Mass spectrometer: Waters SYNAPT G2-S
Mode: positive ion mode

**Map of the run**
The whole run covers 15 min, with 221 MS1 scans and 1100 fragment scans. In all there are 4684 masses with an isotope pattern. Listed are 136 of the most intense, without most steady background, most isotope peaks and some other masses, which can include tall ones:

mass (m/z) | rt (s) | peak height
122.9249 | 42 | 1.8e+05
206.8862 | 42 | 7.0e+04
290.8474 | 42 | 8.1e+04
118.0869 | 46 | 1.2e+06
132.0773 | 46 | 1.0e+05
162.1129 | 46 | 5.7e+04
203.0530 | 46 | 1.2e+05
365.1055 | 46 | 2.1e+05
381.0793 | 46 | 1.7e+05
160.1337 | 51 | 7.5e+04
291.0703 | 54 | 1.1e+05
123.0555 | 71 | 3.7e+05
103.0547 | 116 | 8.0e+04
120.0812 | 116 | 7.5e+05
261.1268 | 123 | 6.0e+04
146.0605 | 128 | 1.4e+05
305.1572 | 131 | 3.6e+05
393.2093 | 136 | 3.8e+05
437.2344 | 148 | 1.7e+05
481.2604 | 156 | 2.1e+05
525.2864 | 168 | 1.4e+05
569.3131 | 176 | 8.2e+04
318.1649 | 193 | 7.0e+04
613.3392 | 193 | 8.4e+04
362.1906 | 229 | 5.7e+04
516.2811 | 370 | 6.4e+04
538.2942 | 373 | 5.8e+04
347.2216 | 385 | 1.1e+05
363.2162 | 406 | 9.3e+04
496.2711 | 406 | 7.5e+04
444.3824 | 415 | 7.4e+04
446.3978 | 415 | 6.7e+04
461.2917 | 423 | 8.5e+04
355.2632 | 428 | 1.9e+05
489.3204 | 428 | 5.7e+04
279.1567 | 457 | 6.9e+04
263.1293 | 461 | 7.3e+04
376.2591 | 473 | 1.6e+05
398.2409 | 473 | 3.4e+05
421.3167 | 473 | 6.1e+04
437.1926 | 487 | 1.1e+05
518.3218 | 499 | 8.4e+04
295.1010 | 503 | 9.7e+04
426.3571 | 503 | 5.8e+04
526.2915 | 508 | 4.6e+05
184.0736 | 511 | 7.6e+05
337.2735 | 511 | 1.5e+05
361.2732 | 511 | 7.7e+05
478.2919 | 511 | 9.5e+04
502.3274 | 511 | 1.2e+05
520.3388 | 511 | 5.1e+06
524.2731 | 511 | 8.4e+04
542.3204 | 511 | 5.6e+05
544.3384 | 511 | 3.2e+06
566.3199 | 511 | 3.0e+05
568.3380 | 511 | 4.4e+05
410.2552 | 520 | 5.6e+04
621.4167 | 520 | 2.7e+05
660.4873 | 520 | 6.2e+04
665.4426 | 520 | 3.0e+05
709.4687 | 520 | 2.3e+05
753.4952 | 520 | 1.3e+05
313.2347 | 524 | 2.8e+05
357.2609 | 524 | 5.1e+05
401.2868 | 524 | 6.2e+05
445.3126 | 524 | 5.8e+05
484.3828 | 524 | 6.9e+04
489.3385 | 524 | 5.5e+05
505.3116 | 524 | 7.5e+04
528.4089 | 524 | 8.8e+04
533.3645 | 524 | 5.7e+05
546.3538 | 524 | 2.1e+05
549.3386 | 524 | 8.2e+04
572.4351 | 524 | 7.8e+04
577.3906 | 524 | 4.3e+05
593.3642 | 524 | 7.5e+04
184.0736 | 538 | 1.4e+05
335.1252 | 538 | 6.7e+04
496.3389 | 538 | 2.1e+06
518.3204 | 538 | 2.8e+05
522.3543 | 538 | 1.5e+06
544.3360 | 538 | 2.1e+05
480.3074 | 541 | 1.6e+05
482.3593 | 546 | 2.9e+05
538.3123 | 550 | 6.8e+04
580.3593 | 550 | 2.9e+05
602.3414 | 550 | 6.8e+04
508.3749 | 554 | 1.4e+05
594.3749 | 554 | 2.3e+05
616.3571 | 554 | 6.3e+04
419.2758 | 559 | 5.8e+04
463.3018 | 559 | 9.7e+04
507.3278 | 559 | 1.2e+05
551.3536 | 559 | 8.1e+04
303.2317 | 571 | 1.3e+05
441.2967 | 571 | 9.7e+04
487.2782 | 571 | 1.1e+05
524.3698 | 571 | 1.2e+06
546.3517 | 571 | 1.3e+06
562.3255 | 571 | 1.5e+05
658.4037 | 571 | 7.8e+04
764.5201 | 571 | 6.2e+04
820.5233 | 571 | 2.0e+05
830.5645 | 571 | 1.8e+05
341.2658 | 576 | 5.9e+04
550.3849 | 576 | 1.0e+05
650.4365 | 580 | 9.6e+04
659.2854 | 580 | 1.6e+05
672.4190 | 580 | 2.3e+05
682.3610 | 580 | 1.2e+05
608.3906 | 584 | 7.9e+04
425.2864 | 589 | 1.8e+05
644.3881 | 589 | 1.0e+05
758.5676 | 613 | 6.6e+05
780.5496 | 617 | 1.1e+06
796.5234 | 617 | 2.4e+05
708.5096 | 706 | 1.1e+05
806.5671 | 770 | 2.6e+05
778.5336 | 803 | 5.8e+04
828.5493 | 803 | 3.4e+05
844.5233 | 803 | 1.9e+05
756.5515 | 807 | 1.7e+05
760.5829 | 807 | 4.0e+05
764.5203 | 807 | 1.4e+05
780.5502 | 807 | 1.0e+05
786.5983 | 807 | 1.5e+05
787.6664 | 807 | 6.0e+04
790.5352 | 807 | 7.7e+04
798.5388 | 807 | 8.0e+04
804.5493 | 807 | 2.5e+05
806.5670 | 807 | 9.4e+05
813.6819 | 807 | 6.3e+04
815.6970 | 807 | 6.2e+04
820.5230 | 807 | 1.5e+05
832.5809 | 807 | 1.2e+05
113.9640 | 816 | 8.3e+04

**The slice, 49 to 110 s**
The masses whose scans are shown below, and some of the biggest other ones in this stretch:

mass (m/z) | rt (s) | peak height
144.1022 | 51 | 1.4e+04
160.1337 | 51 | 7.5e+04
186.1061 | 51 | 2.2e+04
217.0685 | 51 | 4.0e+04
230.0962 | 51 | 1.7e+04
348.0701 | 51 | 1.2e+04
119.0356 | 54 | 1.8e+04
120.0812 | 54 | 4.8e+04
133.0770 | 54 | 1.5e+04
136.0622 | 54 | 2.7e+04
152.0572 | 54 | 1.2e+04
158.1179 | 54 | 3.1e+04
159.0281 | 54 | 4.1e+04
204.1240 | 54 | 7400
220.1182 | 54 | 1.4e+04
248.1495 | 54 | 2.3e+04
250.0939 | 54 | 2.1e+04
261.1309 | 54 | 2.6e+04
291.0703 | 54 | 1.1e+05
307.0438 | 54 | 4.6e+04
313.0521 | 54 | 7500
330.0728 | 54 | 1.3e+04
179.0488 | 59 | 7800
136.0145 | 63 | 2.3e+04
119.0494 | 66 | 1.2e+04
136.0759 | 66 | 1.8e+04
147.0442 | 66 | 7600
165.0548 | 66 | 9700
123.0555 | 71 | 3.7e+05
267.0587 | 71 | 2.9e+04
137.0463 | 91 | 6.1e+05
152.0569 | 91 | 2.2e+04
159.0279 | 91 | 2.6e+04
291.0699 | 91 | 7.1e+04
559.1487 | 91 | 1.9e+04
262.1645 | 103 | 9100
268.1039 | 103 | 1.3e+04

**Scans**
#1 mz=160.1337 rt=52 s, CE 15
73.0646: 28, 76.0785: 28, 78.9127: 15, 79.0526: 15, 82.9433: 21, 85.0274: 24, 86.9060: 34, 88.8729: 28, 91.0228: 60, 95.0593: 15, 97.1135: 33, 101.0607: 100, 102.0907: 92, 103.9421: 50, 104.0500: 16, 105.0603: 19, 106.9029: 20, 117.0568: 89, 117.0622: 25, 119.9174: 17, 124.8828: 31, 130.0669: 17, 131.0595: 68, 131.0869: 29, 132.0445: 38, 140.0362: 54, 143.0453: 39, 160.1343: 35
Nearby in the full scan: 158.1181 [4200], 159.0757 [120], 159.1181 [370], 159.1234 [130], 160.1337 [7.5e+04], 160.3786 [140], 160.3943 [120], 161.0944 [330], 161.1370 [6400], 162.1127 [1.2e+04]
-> Precursor loses C3H9N to 101.0607. No confident formula. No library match.

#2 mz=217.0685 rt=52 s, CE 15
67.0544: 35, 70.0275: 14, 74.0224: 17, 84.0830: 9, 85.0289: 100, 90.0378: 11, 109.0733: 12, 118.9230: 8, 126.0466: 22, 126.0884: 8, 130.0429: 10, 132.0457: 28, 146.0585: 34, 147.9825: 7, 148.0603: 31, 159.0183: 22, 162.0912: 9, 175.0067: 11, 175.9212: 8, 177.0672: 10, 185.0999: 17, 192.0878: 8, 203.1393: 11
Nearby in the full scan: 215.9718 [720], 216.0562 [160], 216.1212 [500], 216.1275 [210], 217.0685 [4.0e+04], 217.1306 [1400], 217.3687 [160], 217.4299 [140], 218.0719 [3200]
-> No confident formula. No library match.

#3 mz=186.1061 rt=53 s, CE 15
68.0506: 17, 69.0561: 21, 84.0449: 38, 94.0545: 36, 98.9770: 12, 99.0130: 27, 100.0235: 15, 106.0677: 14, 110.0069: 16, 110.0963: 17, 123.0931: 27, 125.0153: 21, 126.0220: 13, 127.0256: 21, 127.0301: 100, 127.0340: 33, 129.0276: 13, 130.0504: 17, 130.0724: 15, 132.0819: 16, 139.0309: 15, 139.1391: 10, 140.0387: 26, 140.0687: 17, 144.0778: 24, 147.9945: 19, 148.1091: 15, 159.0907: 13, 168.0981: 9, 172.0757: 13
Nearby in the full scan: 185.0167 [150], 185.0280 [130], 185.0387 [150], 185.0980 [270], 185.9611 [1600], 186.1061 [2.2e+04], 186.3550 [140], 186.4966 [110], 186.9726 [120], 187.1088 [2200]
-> Precursor loses C3H9N to 127.0340. No confident formula. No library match.

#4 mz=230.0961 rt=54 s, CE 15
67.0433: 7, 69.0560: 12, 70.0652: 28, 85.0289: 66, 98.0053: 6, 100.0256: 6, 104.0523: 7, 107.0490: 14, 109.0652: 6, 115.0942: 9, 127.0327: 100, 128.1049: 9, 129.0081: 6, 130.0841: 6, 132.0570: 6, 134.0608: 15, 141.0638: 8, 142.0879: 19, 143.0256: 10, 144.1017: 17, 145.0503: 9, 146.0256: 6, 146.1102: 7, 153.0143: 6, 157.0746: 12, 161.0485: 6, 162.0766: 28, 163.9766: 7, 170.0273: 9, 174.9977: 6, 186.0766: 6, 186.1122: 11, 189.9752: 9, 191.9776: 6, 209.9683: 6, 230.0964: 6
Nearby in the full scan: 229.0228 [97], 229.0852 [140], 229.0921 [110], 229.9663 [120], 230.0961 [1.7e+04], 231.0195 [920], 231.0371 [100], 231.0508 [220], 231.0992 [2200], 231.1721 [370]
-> No confident formula. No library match.

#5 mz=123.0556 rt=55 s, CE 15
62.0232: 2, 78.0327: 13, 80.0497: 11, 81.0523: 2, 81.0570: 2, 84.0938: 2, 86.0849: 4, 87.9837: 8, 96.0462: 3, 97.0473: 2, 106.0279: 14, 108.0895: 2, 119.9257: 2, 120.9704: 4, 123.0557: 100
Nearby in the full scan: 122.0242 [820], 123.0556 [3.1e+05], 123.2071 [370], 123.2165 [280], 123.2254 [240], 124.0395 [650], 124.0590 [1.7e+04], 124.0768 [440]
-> Precursor loses HCN to 96.0462, HNCO to 80.0497. No confident formula. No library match.

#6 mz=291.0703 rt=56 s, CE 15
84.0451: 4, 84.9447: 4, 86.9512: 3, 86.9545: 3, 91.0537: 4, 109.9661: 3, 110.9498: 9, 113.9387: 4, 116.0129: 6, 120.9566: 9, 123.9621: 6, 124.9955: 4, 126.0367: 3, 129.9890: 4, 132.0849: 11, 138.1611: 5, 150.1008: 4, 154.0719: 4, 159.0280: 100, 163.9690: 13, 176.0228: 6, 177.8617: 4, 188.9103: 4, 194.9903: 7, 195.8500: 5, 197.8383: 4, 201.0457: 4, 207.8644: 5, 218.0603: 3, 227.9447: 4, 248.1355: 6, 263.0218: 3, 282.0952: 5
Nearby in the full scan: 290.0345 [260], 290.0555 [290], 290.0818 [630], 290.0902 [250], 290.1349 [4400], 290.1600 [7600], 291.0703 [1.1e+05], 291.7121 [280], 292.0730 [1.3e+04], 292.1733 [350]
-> [M+Na]+ of C10H12N4O5, probably Inosine, O=c1nc[nH]c2c1ncn2C1OC(CO)C(O)C1O. A better scan would help confirm this.
Possible structures for C10H12N4O5 [M+Na]+ (probability):
Inosine, O=c1nc[nH]c2c1ncn2C1OC(CO)C(O)C1O (0.87)
other (0.13)
Fragment ions:
159.0280 = C5H4N4NaO+
124.9955 = C2H2N2NaO3+
84.0451 = C4H6NO+

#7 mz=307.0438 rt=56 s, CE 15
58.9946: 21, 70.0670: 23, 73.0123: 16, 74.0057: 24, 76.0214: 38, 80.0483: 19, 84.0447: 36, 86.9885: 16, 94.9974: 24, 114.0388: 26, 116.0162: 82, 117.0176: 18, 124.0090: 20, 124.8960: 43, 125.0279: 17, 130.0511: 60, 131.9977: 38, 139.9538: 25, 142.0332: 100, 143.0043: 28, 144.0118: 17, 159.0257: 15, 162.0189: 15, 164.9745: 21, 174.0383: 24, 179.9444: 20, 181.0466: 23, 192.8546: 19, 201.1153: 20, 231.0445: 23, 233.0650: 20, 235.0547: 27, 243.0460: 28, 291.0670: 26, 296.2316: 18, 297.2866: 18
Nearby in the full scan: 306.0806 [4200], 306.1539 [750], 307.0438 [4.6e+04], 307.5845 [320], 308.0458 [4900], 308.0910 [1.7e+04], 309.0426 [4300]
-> Comes out with scan 6, and the two masses fit one molecule, C10H12N4O5, as [M+Na]+ there and [M+K]+ here. From this scan alone: No confident formula. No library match.

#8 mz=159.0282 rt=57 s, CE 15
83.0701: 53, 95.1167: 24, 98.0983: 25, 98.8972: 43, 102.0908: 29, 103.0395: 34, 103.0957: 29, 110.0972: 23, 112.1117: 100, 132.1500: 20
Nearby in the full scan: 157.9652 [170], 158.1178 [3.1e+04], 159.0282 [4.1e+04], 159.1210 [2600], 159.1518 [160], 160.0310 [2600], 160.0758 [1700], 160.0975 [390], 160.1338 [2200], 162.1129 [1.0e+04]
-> Appears at about the same time as scan 6, which has this ion among its fragments, so it may be a piece formed before the scan. Without that clue: No confident formula. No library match.

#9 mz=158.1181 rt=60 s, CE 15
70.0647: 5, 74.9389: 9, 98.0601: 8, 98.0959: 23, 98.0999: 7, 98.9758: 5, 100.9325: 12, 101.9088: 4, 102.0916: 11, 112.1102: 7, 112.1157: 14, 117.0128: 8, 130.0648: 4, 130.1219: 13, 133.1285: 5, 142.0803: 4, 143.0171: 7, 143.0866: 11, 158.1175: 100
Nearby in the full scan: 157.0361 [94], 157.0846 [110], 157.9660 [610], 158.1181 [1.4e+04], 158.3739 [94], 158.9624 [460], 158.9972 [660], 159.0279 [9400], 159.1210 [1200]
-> No confident formula. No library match.

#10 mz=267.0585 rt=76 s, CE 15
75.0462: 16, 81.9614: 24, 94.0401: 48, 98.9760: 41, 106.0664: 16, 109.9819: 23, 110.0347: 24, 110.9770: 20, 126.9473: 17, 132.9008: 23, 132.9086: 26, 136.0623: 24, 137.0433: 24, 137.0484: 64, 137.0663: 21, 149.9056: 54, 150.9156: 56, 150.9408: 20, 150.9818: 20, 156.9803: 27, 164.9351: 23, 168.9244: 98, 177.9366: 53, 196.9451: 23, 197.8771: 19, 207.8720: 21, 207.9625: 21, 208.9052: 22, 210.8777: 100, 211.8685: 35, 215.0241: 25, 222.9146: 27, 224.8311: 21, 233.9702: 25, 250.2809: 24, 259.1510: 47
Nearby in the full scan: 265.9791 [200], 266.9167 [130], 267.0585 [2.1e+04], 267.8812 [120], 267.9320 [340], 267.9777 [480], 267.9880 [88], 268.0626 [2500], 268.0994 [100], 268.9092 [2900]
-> No confident formula. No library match.

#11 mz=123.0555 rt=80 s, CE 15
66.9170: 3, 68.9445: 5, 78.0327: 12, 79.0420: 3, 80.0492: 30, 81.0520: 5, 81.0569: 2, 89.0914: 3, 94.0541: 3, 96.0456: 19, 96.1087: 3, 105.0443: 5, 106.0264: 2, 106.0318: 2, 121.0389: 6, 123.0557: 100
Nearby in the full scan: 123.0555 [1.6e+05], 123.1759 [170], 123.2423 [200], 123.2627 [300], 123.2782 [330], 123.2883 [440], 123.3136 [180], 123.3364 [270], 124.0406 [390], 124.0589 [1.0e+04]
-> Best structure, with high confidence: Nicotinamide, NC(=O)c1cccnc1 (C6H6N2O, [M+H]+). Class: Pyridines and derivatives. A better scan would help confirm this.
Possible structures for C6H6N2O [M+H]+ (probability):
Nicotinamide, NC(=O)c1cccnc1 (0.93)
other (0.07)
Fragment ions:
123.0557 = C6H7N2O+ (precursor)
105.0443 = C6H5N2+ loss of H2O
96.0456 = C5H6NO+ loss of HCN
80.0492 = C5H6N+ loss of HNCO

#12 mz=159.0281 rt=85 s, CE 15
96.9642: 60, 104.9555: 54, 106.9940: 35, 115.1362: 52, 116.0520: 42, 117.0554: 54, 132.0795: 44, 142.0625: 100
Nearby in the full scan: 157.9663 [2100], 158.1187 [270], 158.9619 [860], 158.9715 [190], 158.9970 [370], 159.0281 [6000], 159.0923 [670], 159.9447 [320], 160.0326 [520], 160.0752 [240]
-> Best ion formula, uncertain: C5H4N4NaO+. This ion alone may not settle the call. Much of the strong signal is not assigned to this ion.

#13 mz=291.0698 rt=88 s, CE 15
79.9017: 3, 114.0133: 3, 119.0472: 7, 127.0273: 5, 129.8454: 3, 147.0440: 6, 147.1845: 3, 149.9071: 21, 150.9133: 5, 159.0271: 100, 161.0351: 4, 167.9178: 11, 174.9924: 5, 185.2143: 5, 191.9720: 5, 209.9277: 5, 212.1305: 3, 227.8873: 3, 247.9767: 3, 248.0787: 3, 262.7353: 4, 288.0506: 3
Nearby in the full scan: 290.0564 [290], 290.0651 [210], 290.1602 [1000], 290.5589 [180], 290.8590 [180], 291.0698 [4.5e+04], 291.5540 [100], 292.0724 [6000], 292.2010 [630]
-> [M+Na]+ of C10H12N4O5, probably Inosine, O=c1nc[nH]c2c1ncn2C1OC(CO)C(O)C1O. Class: Purine nucleosides. This ion alone may not settle the call.
Fragment ions:
159.0271 = C4H8NaO5+
127.0273 = C6H4N2Na+
119.0472 = C6H8NaO+

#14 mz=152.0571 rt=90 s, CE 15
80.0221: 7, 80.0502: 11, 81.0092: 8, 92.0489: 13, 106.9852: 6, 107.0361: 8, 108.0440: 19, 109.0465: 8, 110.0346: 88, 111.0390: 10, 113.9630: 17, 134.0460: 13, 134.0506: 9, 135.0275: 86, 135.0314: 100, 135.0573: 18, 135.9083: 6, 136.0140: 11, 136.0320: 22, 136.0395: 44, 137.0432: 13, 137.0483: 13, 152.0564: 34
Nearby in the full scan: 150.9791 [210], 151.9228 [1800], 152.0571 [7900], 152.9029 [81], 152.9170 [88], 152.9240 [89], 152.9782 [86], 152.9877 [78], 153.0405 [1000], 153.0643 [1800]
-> The ion is C5H6N5O+. A better scan would help confirm this.

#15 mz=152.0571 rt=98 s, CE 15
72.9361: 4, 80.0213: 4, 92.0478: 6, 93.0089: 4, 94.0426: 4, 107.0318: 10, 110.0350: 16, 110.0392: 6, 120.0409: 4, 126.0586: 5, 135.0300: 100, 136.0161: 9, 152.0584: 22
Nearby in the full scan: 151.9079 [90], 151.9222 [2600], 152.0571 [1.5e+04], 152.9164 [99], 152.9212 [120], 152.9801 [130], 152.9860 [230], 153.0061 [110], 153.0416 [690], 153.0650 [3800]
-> The ion is C5H6N5O+. Class: Imidazopyrimidines. A better scan would help confirm this.
Fragment ions:
152.0584 = C5H6N5O+ (precursor)
135.0300 = C5H3N4O+ loss of NH3
110.0350 = C4H4N3O+ loss of CH2N2
93.0089 = C4HN2O+ loss of CH5N3

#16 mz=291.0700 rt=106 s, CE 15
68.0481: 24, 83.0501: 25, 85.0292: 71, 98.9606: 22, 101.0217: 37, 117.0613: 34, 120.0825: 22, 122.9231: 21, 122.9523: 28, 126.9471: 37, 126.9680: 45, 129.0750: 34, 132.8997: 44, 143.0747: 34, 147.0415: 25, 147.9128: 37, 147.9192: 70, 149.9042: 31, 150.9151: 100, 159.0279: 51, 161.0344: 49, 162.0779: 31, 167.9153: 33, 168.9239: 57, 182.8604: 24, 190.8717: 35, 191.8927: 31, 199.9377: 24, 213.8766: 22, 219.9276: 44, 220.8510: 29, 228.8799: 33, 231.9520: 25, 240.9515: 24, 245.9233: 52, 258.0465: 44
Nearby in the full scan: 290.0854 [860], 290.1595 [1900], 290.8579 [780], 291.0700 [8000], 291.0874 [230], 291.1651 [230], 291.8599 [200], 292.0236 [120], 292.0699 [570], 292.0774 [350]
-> Best ion formula, uncertain: C10H12N4NaO5+. A better scan would help confirm this. Much of the strong signal is not assigned to this ion.

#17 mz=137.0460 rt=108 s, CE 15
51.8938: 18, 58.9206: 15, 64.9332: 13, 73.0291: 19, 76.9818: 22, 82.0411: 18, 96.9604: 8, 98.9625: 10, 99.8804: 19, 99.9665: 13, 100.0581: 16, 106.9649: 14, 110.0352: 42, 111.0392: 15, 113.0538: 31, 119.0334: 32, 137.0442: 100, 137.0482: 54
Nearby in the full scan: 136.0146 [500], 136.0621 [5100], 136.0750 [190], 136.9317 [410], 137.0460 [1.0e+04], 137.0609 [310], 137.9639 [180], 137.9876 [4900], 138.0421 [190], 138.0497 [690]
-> The ion is C5H5N4O+. A better scan would help confirm this.

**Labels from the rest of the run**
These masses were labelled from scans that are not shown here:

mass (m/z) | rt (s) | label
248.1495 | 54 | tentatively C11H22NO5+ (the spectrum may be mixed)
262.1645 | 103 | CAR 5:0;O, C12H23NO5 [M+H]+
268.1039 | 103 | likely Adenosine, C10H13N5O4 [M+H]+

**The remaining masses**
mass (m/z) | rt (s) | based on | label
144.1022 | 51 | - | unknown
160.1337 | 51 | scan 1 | unknown
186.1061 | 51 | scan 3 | unknown
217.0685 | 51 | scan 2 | unknown
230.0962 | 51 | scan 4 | unknown
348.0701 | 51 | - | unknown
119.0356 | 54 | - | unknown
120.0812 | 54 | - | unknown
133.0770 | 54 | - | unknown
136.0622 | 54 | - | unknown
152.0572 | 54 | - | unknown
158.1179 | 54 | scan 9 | unknown
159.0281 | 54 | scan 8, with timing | probably an in-source fragment of the molecule that gives 291.0703 (likely Inosine)
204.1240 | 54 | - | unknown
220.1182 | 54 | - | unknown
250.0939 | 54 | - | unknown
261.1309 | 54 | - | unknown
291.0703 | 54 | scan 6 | likely Inosine, C10H12N4O5 [M+Na]+
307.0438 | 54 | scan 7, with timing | probably [M+K]+ of the molecule that gives 291.0703 (likely Inosine)
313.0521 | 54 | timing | probably [M+2Na-H]+ of the molecule that gives 291.0703 (likely Inosine)
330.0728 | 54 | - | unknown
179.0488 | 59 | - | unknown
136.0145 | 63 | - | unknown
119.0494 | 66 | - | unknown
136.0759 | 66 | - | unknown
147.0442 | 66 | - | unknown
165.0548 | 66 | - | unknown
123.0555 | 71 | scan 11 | likely Nicotinamide, C6H6N2O [M+H]+
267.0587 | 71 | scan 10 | unknown
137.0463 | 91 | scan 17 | probably C5H5N4O+
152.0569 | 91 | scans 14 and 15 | probably C5H6N5O+
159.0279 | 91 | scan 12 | tentatively C5H4N4NaO+ (the spectrum may be mixed)
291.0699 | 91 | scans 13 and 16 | likely Inosine, C10H12N4O5 [M+Na]+
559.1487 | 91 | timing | probably [2M+Na]+ of the molecule that gives 291.0699 (likely Inosine)

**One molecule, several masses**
- At 54 s, 4 masses probably come from one molecule, likely Inosine (C10H12N4O5): 291.0703 [M+Na]+, 307.0438 [M+K]+, 313.0521 [M+2Na-H]+ and 159.0281 fragment.
- At 91 s, 2 masses probably come from one molecule, likely Inosine (C10H12N4O5): 291.0699 [M+Na]+ and 559.1487 [2M+Na]+.